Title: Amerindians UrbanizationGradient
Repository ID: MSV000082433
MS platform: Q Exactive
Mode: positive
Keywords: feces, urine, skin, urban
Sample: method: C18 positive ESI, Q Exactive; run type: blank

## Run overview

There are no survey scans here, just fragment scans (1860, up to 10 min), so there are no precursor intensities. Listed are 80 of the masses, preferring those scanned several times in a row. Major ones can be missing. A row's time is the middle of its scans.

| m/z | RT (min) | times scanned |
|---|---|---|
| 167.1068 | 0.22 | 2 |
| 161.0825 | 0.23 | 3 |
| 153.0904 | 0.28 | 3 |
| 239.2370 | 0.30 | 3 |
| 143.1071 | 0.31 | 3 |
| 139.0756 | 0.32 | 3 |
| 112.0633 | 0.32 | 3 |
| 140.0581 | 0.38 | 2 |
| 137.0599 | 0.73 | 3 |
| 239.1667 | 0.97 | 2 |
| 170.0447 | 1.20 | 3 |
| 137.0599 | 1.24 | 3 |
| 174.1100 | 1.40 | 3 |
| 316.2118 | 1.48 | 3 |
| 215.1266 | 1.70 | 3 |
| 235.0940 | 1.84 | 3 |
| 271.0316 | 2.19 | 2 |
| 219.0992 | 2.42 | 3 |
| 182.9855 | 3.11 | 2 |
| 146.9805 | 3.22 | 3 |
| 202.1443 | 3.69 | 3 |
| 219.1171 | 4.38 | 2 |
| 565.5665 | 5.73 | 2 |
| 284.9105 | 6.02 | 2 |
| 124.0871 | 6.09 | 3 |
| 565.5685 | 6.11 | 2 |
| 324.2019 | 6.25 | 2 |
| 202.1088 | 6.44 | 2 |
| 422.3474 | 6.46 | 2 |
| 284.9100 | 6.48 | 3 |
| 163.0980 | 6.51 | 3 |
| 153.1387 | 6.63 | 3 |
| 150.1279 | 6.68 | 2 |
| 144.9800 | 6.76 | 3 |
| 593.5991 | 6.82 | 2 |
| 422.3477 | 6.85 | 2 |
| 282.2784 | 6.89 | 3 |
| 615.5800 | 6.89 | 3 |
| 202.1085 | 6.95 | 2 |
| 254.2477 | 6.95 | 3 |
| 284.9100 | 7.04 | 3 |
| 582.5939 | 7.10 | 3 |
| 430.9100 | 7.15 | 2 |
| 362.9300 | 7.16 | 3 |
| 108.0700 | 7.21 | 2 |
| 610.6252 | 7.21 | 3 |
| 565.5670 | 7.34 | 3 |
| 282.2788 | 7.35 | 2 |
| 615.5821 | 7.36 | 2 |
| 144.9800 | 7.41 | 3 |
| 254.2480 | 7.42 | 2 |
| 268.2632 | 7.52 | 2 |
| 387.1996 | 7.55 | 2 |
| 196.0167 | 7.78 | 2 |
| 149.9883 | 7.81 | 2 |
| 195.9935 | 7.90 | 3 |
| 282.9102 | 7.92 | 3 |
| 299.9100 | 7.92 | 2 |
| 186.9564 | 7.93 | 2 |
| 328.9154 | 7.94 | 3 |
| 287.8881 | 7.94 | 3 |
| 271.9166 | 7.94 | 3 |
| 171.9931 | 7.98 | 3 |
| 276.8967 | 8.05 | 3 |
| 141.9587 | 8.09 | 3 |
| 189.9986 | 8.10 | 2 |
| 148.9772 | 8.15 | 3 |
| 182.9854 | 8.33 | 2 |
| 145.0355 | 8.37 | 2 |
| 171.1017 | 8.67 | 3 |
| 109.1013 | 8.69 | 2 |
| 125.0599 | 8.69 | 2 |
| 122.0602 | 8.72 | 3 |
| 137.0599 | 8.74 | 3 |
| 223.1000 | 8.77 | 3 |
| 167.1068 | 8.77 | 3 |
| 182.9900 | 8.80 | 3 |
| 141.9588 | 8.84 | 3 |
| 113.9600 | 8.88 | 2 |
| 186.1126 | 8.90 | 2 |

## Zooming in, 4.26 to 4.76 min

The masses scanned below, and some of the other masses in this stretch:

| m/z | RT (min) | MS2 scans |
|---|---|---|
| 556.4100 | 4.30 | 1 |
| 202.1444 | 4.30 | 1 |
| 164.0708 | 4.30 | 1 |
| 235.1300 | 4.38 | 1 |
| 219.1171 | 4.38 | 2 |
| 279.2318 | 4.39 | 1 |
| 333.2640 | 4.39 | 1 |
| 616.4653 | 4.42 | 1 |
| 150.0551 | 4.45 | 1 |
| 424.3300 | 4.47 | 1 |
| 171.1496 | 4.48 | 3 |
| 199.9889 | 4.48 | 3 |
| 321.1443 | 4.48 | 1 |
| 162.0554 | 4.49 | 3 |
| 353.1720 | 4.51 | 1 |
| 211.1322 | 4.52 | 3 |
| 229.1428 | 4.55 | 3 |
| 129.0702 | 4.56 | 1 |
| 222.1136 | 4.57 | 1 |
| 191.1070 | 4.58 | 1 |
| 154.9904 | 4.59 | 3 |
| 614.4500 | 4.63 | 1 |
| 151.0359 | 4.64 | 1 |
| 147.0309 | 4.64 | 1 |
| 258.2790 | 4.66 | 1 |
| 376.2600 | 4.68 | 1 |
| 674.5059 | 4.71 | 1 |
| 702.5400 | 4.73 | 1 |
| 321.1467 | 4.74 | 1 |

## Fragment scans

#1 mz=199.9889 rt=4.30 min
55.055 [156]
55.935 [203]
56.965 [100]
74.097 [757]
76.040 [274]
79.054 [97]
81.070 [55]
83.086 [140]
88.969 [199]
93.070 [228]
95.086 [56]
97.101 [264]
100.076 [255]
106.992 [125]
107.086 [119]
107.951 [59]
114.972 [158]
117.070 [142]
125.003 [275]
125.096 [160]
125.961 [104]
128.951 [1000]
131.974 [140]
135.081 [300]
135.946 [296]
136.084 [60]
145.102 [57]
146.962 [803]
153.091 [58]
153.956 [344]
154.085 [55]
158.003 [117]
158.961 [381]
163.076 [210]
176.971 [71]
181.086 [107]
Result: Reads as inorganic or metal-containing ion. (p = 0.80)

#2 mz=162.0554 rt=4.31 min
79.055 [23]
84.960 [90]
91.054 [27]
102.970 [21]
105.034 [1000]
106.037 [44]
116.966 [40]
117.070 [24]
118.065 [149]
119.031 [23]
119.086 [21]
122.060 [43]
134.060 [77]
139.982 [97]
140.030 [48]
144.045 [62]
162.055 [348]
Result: Composition C9H8NO2+; not identified further. (p = 0.99).
Fragment ions:
  105.034: C7H5O+
  118.065: C8H8N+
  134.060: C8H8NO+
  144.045: C9H6NO+
  162.055: C9H8NO2+ precursor
Structure candidates, most likely first:
  2-phenyloxazol-5(4H)-one, O=C1CN=C(c2ccccc2)O1 as [M+H]+: 0.14
  Hippuric acid, O=C(O)CNC(=O)c1ccccc1 as [M+H-H2O]+: 0.05
  other: 0.81

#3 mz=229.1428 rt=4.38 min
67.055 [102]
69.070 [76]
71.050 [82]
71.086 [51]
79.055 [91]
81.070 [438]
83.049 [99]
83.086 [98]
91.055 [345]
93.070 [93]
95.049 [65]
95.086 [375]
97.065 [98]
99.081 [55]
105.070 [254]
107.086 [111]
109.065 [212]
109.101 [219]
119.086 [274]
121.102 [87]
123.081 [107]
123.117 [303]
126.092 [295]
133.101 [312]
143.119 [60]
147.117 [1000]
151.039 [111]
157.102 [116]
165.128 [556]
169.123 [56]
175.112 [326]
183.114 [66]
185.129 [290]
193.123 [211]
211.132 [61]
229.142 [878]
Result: Probably FA 12:2;O2, C12H20O4, as [M+H]+. (p = 0.72).
Fragment ions:
  67.055: C5H7+
  69.070: C5H9+
  71.050: C4H7O+
  71.086: C5H11+
  79.055: C6H7+
  81.070: C6H9+
  83.049: C5H7O+
  83.086: C6H11+
  91.055: C7H7+
  93.070: C7H9+
  95.049: C6H7O+
  95.086: C7H11+
  97.065: C6H9O+
  99.081: C6H11O+
  105.070: C8H9+
  107.086: C8H11+
  109.065: C7H9O+
  109.101: C8H13+
  119.086: C9H11+
  121.102: C9H13+
  123.081: C8H11O+
  123.117: C9H15+
  133.101: C10H13+
  147.117: C11H15+
  157.102: C12H13+
  165.128: C11H17O+
  169.123: C10H17O2+
  175.112: C12H15O+
  193.123: C12H17O2+
  211.132: C12H19O3+
  229.142: C12H21O4+ precursor

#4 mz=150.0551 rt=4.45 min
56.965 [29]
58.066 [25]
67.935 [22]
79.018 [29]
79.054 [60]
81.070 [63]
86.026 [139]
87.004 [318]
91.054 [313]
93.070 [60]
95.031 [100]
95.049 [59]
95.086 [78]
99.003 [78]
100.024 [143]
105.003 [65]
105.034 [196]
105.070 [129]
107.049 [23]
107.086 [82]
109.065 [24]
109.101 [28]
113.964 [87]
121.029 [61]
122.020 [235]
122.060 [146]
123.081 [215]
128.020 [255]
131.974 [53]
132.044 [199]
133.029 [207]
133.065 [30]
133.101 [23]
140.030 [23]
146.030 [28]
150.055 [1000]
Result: Composition C8H8NO2+; not identified further.

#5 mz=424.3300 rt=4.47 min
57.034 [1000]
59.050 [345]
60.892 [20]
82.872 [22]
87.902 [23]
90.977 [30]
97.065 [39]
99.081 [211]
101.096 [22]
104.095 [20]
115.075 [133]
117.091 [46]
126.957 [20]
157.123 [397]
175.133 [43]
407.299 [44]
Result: Tentatively C=CCOCC(C)OCC(C)OCC(C)OCC(C)OCC(C)OCC(C)O (C21H42O7, [M+NH4]+). (p = 0.60). Likely class: Organooxygen compounds.
Fragment ions:
  57.034: C3H5O+
  59.050: C3H7O+
  99.081: C6H11O+
  115.075: C6H11O2+
  117.091: C6H13O2+
  157.123: C9H17O2+
  175.133: C9H19O3+
Structure candidates for C21H42O7 [M+NH4]+, most likely first:
  C=CCOCC(C)OCC(C)OCC(C)OCC(C)OCC(C)OCC(C)O: 0.60
  C=CCOC(C)COC(C)COC(C)COC(C)COC(C)COC(C)CO (in silico): 0.03
  other: 0.37

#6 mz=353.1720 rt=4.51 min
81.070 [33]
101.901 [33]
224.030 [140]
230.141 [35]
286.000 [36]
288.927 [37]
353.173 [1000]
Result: Ion formula probably C20H26NaO4+. A better scan would help confirm this.

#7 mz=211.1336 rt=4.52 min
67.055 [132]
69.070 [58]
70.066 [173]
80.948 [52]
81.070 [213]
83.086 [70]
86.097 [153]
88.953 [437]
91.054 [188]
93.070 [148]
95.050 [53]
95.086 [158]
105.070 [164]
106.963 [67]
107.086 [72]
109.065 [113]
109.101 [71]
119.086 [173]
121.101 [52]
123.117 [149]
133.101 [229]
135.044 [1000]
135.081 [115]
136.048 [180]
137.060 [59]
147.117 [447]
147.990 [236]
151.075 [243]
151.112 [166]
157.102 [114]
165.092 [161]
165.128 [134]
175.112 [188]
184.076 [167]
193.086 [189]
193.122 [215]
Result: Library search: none. No confident formula. Neutral losses: 2 H2O to 175.112, C2H6O to 165.092, C2H4O2 to 151.112, CH2O2 + H2O to 147.117. Fragments with one fitting formula: 165.128 C11H17O+, 165.092 C10H13O2+, 151.112 C10H15O+, 147.117 C11H15+, 137.060 C8H9O2+, 135.081 C9H11O+, 133.101 C10H13+, 123.117 C9H15+, 121.101 C9H13+, 119.086 C9H11+, 109.101 C8H13+, 109.065 C7H9O+, 107.086 C8H11+, 105.070 C8H9+, 95.086 C7H11+, 95.050 C6H7O+, 93.070 C7H9+, 91.054 C7H7+, 86.097 C5H12N+, 83.086 C6H11+, 81.070 C6H9+, 69.070 C5H9+, 67.055 C5H7+.

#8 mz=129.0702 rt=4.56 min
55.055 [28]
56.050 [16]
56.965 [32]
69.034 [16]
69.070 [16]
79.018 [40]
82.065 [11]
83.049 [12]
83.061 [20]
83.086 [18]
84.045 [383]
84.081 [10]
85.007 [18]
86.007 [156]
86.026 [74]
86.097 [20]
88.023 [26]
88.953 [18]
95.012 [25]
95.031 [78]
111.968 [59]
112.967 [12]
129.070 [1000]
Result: Ion formula probably C10H9+.

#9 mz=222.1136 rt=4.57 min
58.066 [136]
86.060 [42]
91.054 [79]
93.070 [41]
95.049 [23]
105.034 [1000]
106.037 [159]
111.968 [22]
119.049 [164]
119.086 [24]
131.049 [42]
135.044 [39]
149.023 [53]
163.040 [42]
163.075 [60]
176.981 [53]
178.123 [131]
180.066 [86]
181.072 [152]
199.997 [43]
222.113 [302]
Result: Ion formula probably C12H16NO3+. A better scan would help confirm this. (p = 0.87).
Fragment ions:
  58.066: C3H8N+
  86.060: C4H8NO+
  91.054: C7H7+
  93.070: C7H9+
  105.034: C7H5O+
  119.049: C8H7O+
  131.049: C9H7O+
  149.023: C8H5O3+
  163.040: C9H7O3+
  163.075: C10H11O2+
  178.123: C11H16NO+
  180.066: C9H10NO3+
  222.113: C12H16NO3+ precursor

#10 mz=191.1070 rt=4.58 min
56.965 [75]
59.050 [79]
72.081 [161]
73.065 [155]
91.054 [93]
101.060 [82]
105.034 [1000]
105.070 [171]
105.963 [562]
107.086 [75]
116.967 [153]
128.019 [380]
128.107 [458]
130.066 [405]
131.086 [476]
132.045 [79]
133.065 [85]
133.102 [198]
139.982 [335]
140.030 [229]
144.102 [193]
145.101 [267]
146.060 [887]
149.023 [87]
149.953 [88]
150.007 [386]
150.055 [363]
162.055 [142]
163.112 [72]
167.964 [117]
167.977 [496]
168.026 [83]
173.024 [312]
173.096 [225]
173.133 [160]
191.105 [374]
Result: Ion formula probably C12H15O2+. Some main peaks are unassigned, so the spectrum may be mixed.

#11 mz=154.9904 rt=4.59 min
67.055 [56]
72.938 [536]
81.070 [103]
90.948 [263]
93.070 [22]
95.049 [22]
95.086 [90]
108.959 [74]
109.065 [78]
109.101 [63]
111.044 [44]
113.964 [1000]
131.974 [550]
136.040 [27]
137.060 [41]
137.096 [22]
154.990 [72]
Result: Reads as inorganic or metal-containing ion. (p = 0.80)

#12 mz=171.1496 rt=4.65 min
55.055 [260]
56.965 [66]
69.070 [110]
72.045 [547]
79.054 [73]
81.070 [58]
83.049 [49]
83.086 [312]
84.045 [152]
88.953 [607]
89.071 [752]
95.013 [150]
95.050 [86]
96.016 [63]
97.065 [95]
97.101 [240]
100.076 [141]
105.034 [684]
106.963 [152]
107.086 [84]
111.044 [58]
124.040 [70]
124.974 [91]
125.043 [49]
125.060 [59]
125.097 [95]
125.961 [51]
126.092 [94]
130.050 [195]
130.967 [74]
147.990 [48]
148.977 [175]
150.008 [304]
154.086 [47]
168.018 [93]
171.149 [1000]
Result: Ion formula probably C9H19N2O+. (p = 0.66).
Fragment ions:
  55.055: C4H7+
  69.070: C5H9+
  72.045: C3H6NO+
  79.054: C6H7+
  81.070: C6H9+
  83.049: C5H7O+
  83.086: C6H11+
  84.045: C4H6NO+
  89.071: C3H9N2O+
  97.065: C6H9O+
  97.101: C7H13+
  100.076: C5H10NO+
  107.086: C8H11+
  125.097: C8H13O+
  126.092: C7H12NO+
  171.149: C9H19N2O+ precursor

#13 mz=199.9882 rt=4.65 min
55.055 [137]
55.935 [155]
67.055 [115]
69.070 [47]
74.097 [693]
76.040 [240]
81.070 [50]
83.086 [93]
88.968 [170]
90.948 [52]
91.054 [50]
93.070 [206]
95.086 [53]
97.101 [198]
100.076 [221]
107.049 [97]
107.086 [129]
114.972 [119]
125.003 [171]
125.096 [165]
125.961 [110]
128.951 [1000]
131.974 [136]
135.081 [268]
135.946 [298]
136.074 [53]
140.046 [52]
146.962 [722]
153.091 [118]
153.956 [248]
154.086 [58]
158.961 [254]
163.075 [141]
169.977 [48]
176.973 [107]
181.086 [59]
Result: Likely iron adduct ion: FeC5H8N2O3+. (p = 0.95)

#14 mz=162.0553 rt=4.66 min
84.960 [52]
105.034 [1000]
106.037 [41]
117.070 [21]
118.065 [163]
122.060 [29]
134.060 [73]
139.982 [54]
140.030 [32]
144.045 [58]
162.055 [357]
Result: Composition C9H8NO2+; not identified further. (p = 0.99).
Fragment ions:
  105.034: C7H5O+
  118.065: C8H8N+
  134.060: C8H8NO+
  144.045: C9H6NO+
  162.055: C9H8NO2+ precursor
Structure candidates, most likely first:
  2-phenyloxazol-5(4H)-one, O=C1CN=C(c2ccccc2)O1 as [M+H]+: 0.14
  Hippuric acid, O=C(O)CNC(=O)c1ccccc1 as [M+H-H2O]+: 0.05
  other: 0.81

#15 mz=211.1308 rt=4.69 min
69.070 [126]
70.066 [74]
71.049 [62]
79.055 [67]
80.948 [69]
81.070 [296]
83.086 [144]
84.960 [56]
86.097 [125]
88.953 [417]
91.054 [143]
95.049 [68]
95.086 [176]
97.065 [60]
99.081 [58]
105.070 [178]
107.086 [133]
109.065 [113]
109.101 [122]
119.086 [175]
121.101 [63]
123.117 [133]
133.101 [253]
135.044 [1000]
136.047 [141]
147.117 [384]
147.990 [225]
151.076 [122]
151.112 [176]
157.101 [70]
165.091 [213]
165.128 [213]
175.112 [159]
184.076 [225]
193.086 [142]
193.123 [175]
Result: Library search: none. No confident formula. Fragments with one fitting formula: 151.076 C9H11O2+, 99.081 C6H11O+, 86.097 C5H12N+, 83.086 C6H11+, 71.049 C4H7O+, 69.070 C5H9+.

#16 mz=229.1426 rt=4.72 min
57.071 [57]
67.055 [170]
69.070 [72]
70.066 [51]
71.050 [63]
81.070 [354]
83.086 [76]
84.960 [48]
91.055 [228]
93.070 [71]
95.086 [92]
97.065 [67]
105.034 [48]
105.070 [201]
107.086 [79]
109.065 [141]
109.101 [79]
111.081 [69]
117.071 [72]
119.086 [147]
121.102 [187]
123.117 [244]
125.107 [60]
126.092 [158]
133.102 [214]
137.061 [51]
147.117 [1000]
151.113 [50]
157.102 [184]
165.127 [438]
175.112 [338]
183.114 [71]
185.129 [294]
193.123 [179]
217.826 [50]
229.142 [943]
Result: Probably FA 12:2;O2, C12H20O4, as [M+H]+. (p = 0.72).
Fragment ions:
  57.071: C4H9+
  67.055: C5H7+
  69.070: C5H9+
  71.050: C4H7O+
  81.070: C6H9+
  83.086: C6H11+
  91.055: C7H7+
  93.070: C7H9+
  95.086: C7H11+
  97.065: C6H9O+
  105.034: C7H5O+
  105.070: C8H9+
  107.086: C8H11+
  109.065: C7H9O+
  109.101: C8H13+
  111.081: C7H11O+
  117.071: C9H9+
  119.086: C9H11+
  121.102: C9H13+
  123.117: C9H15+
  133.102: C10H13+
  147.117: C11H15+
  151.113: C10H15O+
  157.102: C12H13+
  165.127: C11H17O+
  175.112: C12H15O+
  193.123: C12H17O2+
  229.142: C12H21O4+ precursor

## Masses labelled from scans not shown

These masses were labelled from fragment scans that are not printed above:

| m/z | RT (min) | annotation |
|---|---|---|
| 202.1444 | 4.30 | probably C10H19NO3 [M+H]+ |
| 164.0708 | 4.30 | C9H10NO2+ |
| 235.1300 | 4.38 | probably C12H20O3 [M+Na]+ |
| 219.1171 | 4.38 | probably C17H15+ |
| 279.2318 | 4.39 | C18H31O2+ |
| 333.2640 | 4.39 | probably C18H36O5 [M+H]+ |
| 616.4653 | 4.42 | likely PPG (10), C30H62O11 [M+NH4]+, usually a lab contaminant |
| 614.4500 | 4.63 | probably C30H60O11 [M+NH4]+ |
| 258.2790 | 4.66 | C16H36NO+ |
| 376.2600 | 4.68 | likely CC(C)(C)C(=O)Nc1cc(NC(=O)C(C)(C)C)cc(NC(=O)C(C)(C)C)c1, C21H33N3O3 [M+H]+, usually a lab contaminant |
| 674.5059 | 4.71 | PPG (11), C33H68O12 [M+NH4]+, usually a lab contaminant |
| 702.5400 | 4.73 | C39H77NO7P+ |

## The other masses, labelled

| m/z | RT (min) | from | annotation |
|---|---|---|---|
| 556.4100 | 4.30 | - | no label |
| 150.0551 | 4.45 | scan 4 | probably C8H8NO2+ |
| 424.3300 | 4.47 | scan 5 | tentatively C=CCOCC(C)OCC(C)OCC(C)OCC(C)OCC(C)OCC(C)O, C21H42O7 [M+NH4]+, usually a lab contaminant |
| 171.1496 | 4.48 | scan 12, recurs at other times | tentatively C9H19N2O+ (perhaps background, or a peak's tail) |
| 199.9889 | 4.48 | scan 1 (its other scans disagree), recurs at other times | probably an inorganic or metal-containing ion (perhaps background, or a peak's tail) |
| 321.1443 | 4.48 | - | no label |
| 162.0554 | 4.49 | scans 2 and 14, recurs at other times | C9H8NO2+ (perhaps background, or a peak's tail) |
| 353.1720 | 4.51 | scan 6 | tentatively C20H26NaO4+ |
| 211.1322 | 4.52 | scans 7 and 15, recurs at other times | no label (perhaps background, or a peak's tail) |
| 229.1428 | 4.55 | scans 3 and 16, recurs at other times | likely FA 12:2;O2, C12H20O4 [M+H]+ (perhaps background, or a peak's tail) |
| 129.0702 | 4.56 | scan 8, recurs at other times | tentatively C10H9+ (perhaps background, or a peak's tail) |
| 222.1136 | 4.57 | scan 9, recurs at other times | tentatively C12H16NO3+ (perhaps background, or a peak's tail) |
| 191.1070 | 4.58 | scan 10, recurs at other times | tentatively C12H15O2+ (the spectrum may be mixed) (perhaps background, or a peak's tail) |
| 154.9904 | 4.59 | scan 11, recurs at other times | probably an inorganic or metal-containing ion (perhaps background, or a peak's tail) |
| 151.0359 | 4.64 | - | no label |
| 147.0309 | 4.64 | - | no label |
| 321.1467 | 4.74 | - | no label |